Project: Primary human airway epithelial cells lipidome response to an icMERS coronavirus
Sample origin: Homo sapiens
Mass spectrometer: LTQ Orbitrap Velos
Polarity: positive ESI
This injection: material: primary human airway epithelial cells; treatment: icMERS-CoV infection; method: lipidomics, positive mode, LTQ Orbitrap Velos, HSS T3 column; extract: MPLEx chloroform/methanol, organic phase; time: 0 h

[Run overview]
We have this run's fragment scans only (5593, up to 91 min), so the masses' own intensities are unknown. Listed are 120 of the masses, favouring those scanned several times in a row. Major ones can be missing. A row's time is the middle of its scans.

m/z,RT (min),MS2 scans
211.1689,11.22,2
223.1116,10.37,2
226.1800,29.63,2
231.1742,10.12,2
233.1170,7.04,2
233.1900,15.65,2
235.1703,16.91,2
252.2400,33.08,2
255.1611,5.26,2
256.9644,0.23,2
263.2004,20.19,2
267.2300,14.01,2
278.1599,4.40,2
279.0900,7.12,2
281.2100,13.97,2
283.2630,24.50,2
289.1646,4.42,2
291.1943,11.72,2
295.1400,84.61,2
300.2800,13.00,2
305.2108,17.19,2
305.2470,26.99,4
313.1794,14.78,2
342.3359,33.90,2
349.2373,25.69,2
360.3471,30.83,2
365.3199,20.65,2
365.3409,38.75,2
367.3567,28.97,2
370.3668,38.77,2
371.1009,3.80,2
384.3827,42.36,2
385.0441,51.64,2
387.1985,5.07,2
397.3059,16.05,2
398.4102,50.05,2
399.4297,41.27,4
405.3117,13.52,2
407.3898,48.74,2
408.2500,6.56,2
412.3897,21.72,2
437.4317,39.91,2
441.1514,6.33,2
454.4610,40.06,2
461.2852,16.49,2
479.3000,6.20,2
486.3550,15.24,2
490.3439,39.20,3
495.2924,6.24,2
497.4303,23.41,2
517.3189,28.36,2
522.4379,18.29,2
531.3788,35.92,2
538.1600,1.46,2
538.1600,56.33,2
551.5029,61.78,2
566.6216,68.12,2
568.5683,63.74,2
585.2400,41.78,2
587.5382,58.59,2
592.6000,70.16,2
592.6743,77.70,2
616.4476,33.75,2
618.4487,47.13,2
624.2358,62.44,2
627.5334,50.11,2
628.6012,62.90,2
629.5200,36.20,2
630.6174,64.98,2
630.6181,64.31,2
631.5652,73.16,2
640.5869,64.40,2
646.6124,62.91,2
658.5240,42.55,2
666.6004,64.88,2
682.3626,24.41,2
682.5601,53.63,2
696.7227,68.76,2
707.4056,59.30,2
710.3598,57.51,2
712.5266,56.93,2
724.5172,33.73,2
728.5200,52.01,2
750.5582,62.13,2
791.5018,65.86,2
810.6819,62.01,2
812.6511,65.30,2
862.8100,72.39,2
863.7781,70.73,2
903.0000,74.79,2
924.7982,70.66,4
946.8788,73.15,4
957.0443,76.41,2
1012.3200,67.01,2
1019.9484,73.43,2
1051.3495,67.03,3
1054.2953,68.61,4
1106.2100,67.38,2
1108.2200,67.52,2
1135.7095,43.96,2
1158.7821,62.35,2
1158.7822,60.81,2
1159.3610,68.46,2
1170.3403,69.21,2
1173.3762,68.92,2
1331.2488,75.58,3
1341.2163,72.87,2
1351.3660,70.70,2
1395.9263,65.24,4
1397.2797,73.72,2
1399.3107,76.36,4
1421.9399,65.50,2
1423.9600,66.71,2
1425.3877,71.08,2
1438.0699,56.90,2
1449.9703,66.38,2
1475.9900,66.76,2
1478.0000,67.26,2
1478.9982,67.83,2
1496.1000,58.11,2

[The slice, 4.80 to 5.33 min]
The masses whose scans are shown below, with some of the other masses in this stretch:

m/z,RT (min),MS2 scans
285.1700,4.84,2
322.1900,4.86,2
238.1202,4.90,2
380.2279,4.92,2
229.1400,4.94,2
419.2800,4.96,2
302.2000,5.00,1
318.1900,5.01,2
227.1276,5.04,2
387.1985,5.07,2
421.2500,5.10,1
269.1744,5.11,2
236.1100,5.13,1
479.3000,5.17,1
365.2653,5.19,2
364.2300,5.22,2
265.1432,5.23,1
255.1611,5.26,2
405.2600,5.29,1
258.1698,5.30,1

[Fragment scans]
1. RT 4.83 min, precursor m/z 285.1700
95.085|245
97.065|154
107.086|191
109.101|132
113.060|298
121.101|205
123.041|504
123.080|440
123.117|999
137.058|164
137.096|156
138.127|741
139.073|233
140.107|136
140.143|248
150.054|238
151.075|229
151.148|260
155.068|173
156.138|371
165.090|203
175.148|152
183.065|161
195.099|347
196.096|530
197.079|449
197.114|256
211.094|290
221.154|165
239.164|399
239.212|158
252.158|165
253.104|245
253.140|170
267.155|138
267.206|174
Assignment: Losses from the precursor: CH2O2 to 239.164, CH2O2 + H2O to 221.154, C6H10O5 to 123.117. Fragments with one fitting formula: 156.138 C9H18NO+, 151.148 C11H19+, 140.143 C9H18N+, 140.107 C8H14NO+, 138.127 C9H16N+, 137.096 C9H13O+, 123.117 C9H15+, 123.080 C8H11O+, 121.101 C9H13+, 113.060 C6H9O2+, 109.101 C8H13+, 107.086 C8H11+, 97.065 C6H9O+, 95.085 C7H11+.

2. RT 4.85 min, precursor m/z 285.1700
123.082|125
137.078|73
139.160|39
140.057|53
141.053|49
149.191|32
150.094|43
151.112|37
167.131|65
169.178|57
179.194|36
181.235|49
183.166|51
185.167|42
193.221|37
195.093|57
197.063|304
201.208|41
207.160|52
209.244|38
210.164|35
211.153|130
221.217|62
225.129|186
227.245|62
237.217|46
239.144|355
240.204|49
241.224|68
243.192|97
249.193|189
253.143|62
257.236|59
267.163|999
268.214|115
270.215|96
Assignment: Ion formula probably C15H25O5+. Much of the strong signal is not assigned to this ion.

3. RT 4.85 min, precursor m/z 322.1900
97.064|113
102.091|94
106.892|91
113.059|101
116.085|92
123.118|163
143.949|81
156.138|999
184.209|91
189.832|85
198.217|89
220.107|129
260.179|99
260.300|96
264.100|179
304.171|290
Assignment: Fragments with one fitting formula: 156.138 C9H18NO+, 102.091 C5H12NO+. Formula candidates: C20H24N3O+ 0.12.

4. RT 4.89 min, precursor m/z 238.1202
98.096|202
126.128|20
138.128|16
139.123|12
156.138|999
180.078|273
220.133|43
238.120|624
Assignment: Fragments with one fitting formula: 156.138 C9H18NO+, 98.096 C6H12N+. Formula candidates: C9H21NO4P+ 0.24.

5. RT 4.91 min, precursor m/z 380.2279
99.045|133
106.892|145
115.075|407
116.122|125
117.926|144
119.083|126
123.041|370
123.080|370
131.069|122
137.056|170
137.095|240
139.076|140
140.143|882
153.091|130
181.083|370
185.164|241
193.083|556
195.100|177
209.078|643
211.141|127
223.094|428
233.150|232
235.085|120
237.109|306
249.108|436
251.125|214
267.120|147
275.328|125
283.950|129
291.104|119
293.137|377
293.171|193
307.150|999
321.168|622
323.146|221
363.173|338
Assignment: Fragments with one fitting formula: 140.143 C9H18N+, 123.080 C8H11O+, 115.075 C6H11O2+, 99.045 C5H7O2+.

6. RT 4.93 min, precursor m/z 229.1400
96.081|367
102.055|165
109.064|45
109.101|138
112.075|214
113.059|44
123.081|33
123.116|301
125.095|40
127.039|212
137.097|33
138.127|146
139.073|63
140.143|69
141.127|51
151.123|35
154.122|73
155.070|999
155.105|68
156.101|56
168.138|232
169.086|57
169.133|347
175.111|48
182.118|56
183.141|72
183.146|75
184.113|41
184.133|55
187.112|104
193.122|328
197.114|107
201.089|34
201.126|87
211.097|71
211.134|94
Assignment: Losses from the precursor: CH4O to 197.114. Fragments with one fitting formula: 138.127 C9H16N+.

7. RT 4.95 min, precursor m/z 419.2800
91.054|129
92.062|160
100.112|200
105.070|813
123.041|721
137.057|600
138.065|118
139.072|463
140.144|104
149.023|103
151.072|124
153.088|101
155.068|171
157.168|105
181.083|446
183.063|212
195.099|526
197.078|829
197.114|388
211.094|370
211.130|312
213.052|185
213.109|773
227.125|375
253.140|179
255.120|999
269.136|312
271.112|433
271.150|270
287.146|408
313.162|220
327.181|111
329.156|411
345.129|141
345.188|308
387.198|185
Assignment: Fragments with one fitting formula: 140.144 C9H18N+, 105.070 C8H9+, 100.112 C6H14N+, 91.054 C7H7+.

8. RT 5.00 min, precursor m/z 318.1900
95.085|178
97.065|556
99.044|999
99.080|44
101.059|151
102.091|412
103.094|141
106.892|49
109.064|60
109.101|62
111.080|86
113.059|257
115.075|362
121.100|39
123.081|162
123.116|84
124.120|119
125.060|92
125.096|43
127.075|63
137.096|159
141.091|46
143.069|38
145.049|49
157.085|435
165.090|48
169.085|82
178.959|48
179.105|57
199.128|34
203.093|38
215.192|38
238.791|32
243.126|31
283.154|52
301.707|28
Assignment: The ion is C15H28NO6+.
Peak formulas, by exact mass: 283.154 = C15H23O5+ (loss of H2O + NH3) | 169.085 = C9H13O3+ (loss of C6H15NO3) | 165.090 = C10H13O2+ | 157.085 = C8H13O3+ (loss of C7H15NO3) | 145.049 = C6H9O4+ (loss of C9H19NO2) | 141.091 = C8H13O2+ (loss of C7H15NO4) | 137.096 = C9H13O+ (loss of C6H15NO5) | 127.075 = C7H11O2+ (loss of C8H17NO4) | 125.096 = C8H13O+ (loss of C7H15NO5) | 125.060 = C7H9O2+ (loss of C8H19NO4) | 123.116 = C9H15+ (loss of C6H13NO6) | 123.081 = C8H11O+ (loss of C7H17NO5) | 115.075 = C6H11O2+ | 113.059 = C6H9O2+ | 111.080 = C7H11O+ | 109.101 = C8H13+ | 109.064 = C7H9O+ | 101.059 = C5H9O2+ | 99.080 = C6H11O+ | 99.044 = C5H7O2+ | 97.065 = C6H9O+ | 95.085 = C7H11+

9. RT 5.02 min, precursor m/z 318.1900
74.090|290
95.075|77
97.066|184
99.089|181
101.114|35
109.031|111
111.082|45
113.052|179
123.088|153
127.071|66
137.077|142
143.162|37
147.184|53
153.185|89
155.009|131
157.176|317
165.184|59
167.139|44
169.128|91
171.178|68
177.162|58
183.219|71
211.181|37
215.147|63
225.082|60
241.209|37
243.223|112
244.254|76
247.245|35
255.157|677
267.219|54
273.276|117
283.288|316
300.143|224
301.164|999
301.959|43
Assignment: Ion formula probably C15H28NO6+. Much of the strong signal is not assigned to this ion.

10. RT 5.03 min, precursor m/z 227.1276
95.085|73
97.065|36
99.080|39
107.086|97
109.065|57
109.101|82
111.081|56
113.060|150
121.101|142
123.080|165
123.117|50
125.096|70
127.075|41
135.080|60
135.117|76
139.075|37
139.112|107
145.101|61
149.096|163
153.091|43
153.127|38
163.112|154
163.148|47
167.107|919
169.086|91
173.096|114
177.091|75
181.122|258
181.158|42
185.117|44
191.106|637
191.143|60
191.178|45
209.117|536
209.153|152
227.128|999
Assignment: The ion is C12H19O4+.
Peak formulas, by exact mass: 227.128 = C12H19O4+ precursor | 209.117 = C12H17O3+ (loss of H2O) | 191.106 = C12H15O2+ (loss of 2 H2O) | 185.117 = C10H17O3+ (loss of C2H2O) | 181.122 = C11H17O2+ (loss of CH2O2) | 177.091 = C11H13O2+ | 173.096 = C12H13O+ (loss of 3 H2O) | 169.086 = C9H13O3+ (loss of C3H6O) | 167.107 = C10H15O2+ (loss of C2H4O2) | 163.112 = C11H15O+ (loss of CH2O2 + H2O) | 153.127 = C10H17O+ (loss of C2H2O3) | 153.091 = C9H13O2+ (loss of C3H6O2) | 149.096 = C10H13O+ (loss of C2H6O3) | 145.101 = C11H13+ | 139.112 = C9H15O+ (loss of C3H4O3) | 139.075 = C8H11O2+ (loss of C4H8O2) | 135.117 = C10H15+ (loss of C2H4O4) | 135.080 = C9H11O+ (loss of C3H8O3) | 127.075 = C7H11O2+ (loss of C5H8O2) | 125.096 = C8H13O+ (loss of C4H6O3) | 123.117 = C9H15+ (loss of C3H4O4) | 123.080 = C8H11O+ (loss of C4H8O3) | 121.101 = C9H13+ (loss of C3H6O4) | 113.060 = C6H9O2+ (loss of C6H10O2) | 111.081 = C7H11O+ (loss of C5H8O3) | 109.101 = C8H13+ (loss of C4H6O4) | 109.065 = C7H9O+ (loss of C5H10O3) | 107.086 = C8H11+ (loss of C4H8O4) | 99.080 = C6H11O+ (loss of C6H8O3) | 95.085 = C7H11+ (loss of C5H8O4)

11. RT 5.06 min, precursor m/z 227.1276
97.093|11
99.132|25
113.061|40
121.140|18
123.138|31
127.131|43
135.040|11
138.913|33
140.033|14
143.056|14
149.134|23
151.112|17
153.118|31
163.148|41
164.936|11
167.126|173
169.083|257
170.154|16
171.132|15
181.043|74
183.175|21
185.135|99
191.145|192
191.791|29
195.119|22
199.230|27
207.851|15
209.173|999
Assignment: The ion is C12H19O4+. A better scan would help confirm this. Much of the strong signal is not assigned to this ion.

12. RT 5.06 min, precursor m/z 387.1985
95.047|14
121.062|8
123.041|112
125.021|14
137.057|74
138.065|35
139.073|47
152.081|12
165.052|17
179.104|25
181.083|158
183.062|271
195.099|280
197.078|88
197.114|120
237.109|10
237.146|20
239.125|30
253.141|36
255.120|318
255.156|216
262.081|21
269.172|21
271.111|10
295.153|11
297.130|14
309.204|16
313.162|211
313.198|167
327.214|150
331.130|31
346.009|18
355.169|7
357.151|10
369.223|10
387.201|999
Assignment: Likely formula C17H32O8 ([M+Na]+, ion C17H32NaO8+).
Peak formulas, by exact mass: 387.201 = C17H32NaO8+ precursor | 313.198 = C15H30NaO5+ (loss of C2H2O3) | 313.162 = C14H26NaO6+ (loss of C3H6O2) | 309.204 = C16H30NaO4+ (loss of CH2O4) | 297.130 = C13H22NaO6+ (loss of C4H10O2) | 269.172 = C13H26NaO4+ (loss of C4H6O4) | 255.156 = C12H24NaO4+ (loss of C5H8O4) | 255.120 = C11H20NaO5+ (loss of C6H12O3) | 253.141 = C12H22NaO4+ (loss of C5H10O4) | 239.125 = C11H20NaO4+ (loss of C6H12O4) | 237.146 = C12H22NaO3+ (loss of C5H10O5) | 197.114 = C9H18NaO3+ (loss of C8H14O5) | 197.078 = C8H14NaO4+ (loss of C9H18O4) | 195.099 = C9H16NaO3+ (loss of C8H16O5) | 183.062 = C7H12NaO4+ | 181.083 = C8H14NaO3+ | 179.104 = C9H16NaO2+ | 165.052 = C7H10NaO3+ | 139.073 = C6H12NaO2+ | 137.057 = C6H10NaO2+ | 125.021 = C4H6NaO3+ | 123.041 = C5H8NaO2+ | 95.047 = C4H8NaO+

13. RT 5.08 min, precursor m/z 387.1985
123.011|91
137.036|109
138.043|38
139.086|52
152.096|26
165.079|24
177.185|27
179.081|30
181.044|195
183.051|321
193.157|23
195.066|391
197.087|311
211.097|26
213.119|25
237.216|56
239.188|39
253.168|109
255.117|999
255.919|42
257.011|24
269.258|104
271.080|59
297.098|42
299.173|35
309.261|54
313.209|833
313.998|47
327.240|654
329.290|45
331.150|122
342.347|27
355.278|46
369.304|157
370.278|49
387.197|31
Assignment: Ion formula probably C17H32NaO8+. A better scan would help confirm this. Much of the strong signal is not assigned to this ion.

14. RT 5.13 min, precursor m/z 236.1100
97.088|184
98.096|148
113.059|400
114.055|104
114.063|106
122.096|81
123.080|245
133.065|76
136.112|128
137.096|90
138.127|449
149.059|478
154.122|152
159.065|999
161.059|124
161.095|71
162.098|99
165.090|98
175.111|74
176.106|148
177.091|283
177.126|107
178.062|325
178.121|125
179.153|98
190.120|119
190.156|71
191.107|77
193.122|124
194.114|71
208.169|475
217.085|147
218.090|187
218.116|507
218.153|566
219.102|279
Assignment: Fragments with one fitting formula: 138.127 C9H16N+, 137.096 C9H13O+, 136.112 C9H14N+, 123.080 C8H11O+, 122.096 C8H12N+, 98.096 C6H12N+.

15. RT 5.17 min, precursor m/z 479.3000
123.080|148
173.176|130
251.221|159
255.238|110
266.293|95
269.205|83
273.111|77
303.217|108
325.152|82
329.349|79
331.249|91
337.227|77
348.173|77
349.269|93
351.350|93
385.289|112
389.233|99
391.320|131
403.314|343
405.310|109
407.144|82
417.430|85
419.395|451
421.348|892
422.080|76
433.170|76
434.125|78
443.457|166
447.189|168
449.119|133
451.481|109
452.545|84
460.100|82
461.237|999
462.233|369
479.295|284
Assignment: Fragments with one fitting formula: 173.176 C8H21N4+, 123.080 C8H11O+.

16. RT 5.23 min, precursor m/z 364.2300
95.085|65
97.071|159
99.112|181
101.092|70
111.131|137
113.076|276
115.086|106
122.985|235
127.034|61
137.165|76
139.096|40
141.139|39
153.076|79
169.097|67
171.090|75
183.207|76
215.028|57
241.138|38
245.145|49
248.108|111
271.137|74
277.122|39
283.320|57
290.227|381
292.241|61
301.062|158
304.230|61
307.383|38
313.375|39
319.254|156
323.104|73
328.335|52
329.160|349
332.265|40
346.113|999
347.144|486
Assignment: Fragments with one fitting formula: 115.086 C5H11N2O+, 95.085 C7H11+.

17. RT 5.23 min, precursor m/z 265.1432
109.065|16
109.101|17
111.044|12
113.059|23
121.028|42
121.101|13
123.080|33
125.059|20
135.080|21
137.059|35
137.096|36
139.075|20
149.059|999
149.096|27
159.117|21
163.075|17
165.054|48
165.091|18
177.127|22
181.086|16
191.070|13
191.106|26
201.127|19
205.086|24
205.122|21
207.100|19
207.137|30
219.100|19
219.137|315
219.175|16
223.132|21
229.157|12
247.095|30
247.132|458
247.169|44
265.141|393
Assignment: The ion is C15H21O4+.
Peak formulas, by exact mass: 265.141 = C15H21O4+ precursor | 247.132 = C15H19O3+ (loss of H2O) | 219.137 = C14H19O2+ (loss of CH2O2) | 165.054 = C9H9O3+ (loss of C6H12O) | 149.059 = C9H9O2+ (loss of C6H12O2) | 121.028 = C7H5O2+ (loss of C8H16O2)

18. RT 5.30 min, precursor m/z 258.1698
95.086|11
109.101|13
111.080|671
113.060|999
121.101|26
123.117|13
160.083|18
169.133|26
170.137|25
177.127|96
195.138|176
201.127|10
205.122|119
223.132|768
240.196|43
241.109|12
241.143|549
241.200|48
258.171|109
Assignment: The ion is C13H24NO4+.
Peak formulas, by exact mass: 258.171 = C13H24NO4+ precursor | 241.143 = C13H21O4+ (loss of NH3) | 223.132 = C13H19O3+ (loss of H2O + NH3) | 205.122 = C13H17O2+ (loss of 2 H2O + NH3) | 195.138 = C12H19O2+ (loss of CH5NO2) | 177.127 = C12H17O+ | 113.060 = C6H9O2+ (loss of C7H15NO2) | 111.080 = C7H11O+ (loss of C6H13NO3)

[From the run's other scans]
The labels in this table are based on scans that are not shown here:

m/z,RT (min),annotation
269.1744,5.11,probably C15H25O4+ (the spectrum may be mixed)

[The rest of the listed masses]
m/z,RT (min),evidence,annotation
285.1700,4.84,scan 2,tentatively C15H25O5+ (the spectrum may be mixed)
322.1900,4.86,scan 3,unassigned
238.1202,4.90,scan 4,unassigned
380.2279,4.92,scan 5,unassigned
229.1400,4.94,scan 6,unassigned
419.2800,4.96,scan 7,unassigned
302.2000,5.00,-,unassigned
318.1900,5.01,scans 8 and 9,C15H28NO6+
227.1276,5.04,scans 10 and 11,C12H19O4+
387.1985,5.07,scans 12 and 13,probably C17H32O8 [M+Na]+
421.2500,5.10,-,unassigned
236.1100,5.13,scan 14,unassigned
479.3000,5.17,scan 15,unassigned
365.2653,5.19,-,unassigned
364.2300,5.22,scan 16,unassigned
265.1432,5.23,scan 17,C15H21O4+
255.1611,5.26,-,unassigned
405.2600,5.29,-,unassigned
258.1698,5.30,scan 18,C13H24NO4+